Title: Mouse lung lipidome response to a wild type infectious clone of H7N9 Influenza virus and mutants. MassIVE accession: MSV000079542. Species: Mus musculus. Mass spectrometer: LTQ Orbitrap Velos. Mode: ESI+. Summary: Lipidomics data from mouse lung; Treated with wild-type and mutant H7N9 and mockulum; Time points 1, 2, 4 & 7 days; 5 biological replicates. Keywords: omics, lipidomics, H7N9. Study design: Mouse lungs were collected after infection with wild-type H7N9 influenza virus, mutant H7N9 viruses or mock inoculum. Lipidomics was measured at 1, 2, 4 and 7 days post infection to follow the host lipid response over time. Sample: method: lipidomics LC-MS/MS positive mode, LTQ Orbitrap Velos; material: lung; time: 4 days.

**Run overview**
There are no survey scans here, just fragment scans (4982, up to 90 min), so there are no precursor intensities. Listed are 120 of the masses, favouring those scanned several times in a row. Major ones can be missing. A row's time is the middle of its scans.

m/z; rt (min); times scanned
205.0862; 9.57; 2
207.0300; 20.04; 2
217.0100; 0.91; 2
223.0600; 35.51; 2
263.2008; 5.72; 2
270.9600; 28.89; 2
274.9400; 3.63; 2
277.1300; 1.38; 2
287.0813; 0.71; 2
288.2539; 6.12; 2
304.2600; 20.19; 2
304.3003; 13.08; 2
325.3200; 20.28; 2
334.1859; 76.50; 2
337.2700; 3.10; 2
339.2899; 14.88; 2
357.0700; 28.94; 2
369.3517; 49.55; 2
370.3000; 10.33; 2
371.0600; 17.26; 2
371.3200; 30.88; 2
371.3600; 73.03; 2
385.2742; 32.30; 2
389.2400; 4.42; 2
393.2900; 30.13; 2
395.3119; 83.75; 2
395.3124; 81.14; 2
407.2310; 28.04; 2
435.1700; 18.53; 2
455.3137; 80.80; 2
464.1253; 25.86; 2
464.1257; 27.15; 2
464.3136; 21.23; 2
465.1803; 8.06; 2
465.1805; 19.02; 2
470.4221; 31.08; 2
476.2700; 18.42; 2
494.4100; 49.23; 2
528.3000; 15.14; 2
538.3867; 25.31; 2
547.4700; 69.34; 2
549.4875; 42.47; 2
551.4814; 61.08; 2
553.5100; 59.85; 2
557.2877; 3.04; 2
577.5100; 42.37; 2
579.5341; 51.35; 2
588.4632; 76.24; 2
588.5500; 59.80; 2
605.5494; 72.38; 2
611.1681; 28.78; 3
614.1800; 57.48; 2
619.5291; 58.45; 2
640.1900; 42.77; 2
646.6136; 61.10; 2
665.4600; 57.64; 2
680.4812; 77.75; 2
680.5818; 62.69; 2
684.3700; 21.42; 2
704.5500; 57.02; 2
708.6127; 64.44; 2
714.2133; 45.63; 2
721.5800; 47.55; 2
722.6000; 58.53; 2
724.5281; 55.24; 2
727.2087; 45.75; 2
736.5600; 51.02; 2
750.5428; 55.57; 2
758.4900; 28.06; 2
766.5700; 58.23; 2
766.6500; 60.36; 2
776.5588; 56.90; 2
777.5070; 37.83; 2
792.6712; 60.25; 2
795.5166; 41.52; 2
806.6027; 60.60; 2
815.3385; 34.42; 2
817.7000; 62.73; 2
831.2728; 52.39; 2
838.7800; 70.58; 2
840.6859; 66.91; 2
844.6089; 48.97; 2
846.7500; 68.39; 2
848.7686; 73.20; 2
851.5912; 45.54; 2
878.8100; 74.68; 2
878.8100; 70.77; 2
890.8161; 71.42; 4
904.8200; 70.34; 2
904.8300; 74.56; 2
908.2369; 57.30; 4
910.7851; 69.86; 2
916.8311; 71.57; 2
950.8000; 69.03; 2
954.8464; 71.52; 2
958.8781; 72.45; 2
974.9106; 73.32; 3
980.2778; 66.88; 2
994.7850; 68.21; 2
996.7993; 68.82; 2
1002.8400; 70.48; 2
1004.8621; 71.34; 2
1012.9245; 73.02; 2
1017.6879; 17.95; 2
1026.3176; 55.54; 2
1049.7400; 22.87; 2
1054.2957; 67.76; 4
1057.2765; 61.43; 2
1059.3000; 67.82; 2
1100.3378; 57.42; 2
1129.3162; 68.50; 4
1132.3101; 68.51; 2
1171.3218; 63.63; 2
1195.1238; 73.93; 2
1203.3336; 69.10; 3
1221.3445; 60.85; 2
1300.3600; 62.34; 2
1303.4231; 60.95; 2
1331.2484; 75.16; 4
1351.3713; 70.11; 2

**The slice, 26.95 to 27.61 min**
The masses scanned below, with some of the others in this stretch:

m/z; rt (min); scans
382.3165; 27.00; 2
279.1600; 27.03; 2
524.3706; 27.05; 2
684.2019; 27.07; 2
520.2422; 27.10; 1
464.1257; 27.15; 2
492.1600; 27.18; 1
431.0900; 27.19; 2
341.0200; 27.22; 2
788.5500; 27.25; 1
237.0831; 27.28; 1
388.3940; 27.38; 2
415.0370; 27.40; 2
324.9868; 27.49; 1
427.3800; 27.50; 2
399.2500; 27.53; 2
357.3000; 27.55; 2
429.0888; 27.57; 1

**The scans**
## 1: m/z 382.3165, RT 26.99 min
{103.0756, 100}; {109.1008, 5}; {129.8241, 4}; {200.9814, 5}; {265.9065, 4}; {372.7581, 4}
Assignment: Low-mass fragments fit 109.1008 C8H13+, 103.0756 C5H11O2+.

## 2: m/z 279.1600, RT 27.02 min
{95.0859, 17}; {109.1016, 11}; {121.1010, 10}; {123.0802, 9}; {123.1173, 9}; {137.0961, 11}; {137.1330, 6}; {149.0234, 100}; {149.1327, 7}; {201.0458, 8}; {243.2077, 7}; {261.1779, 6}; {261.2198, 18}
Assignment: Ion C16H23O4+, likely [M+H]+ of C16H22O4; structure open.

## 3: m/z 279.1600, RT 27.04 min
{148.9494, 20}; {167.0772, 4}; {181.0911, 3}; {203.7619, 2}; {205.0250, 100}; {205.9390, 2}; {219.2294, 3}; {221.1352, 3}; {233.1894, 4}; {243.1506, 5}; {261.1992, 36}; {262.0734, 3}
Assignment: The ion is C16H23O4+. A better scan would help confirm this. Some main peaks are unassigned, so the spectrum may be mixed.

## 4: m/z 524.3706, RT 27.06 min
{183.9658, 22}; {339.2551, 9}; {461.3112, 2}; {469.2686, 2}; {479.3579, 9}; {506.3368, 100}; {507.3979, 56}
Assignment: Best ion formula, uncertain: C26H55NO7P+.

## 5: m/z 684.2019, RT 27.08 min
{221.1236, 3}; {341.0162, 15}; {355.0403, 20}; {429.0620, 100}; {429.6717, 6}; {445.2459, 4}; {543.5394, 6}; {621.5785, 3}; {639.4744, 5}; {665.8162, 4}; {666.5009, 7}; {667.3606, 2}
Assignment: Reads as siloxane background ion. A better scan would help confirm this.

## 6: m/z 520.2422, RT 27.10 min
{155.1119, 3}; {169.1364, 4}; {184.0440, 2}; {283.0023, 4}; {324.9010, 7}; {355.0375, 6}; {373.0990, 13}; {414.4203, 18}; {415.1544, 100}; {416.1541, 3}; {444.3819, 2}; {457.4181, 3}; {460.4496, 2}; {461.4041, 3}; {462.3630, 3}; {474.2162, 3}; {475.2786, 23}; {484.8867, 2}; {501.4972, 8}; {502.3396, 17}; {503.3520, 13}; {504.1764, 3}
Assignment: Reads as siloxane background ion. A better scan would help confirm this.

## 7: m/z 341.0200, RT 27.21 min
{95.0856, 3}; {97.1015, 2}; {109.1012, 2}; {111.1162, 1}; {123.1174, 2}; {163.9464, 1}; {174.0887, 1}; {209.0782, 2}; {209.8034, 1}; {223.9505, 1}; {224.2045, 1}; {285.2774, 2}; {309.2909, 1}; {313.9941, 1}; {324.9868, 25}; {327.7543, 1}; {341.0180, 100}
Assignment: Low-mass fragments fit 123.1174 C9H15+, 109.1012 C8H13+, 97.1015 C7H13+, 95.0856 C7H11+.

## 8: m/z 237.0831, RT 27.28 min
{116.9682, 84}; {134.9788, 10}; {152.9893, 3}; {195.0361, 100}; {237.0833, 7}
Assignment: Reads as inorganic or metal-containing ion.

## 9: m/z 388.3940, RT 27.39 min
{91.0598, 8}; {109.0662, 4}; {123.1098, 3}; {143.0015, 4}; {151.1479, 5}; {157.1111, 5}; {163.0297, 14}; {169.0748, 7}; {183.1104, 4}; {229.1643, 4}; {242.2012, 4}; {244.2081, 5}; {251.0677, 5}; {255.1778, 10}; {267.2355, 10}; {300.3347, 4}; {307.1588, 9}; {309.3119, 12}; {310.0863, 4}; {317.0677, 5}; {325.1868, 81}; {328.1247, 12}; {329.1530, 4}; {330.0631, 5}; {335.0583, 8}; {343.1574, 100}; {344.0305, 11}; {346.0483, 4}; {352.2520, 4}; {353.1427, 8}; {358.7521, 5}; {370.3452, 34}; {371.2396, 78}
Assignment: The ion is C27H50N+. A better scan would help confirm this.

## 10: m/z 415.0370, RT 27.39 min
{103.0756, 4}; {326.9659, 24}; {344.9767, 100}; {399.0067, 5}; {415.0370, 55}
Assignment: Reads as inorganic or metal-containing ion.

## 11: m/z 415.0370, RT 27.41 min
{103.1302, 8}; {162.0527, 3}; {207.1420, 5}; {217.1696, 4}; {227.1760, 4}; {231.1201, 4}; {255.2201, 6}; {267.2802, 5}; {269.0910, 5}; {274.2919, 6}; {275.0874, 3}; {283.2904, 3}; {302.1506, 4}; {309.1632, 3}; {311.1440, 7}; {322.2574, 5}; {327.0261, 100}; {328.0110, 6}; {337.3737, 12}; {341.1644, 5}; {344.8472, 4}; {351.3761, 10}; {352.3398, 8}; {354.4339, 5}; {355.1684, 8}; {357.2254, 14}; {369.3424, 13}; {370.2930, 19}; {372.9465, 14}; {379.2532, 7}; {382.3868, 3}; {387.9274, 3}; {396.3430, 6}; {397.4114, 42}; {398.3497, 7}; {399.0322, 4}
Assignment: Reads as inorganic or metal-containing ion. A better scan would help confirm this.

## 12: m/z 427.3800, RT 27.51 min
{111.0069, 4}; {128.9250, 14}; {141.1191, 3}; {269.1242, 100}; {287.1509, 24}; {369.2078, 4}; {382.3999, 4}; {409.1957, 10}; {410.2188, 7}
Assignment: The ion is C26H51O4+. A better scan would help confirm this. Some main peaks are unassigned, so the spectrum may be mixed.

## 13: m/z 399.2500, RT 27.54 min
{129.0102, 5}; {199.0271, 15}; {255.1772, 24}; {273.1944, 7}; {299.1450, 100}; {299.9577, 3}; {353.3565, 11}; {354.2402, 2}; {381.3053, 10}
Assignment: The ion is C18H40O7P+. A better scan would help confirm this. Some main peaks are unassigned, so the spectrum may be mixed.

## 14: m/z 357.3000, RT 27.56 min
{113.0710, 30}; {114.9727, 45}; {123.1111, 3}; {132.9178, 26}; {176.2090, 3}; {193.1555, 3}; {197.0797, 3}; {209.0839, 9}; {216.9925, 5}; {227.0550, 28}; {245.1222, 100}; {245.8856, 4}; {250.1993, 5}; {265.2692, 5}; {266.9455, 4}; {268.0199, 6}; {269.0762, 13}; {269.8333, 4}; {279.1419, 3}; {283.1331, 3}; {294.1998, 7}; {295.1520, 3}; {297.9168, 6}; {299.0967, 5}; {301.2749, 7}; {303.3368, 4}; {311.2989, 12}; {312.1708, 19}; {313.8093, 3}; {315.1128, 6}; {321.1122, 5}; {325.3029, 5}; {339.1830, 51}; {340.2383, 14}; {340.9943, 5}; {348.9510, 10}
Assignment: Best ion formula, uncertain: C21H41O4+. Some main peaks are unassigned, so the spectrum may be mixed.

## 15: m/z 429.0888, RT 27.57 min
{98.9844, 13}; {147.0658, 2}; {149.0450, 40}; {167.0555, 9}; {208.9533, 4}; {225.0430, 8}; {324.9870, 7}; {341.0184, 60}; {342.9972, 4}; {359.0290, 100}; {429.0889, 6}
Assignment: Reads as siloxane background ion.

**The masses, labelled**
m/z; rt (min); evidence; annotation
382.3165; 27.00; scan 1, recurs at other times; unknown (perhaps background, or a peak's tail)
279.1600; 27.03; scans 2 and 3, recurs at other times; probably C16H22O4 [M+H]+ (perhaps background, or a peak's tail)
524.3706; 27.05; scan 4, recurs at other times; tentatively C26H55NO7P+ (perhaps background, or a peak's tail)
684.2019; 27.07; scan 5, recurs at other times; probably a siloxane background ion (perhaps background, or a peak's tail)
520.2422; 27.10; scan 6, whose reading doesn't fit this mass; unknown
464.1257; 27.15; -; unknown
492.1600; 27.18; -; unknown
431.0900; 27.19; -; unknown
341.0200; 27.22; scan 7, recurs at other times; unknown (perhaps background, or a peak's tail)
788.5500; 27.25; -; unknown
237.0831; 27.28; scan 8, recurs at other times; probably an inorganic or metal-containing ion (perhaps background, or a peak's tail)
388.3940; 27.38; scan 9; probably C27H50N+
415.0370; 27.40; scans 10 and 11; probably an inorganic or metal-containing ion
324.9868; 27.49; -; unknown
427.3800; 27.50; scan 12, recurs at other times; probably C26H51O4+ (the spectrum may be mixed) (perhaps background, or a peak's tail)
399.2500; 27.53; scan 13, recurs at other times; probably C18H40O7P+ (the spectrum may be mixed) (perhaps background, or a peak's tail)
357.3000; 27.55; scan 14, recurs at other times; tentatively C21H41O4+ (the spectrum may be mixed) (perhaps background, or a peak's tail)
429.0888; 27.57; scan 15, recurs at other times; probably a siloxane background ion (perhaps background, or a peak's tail)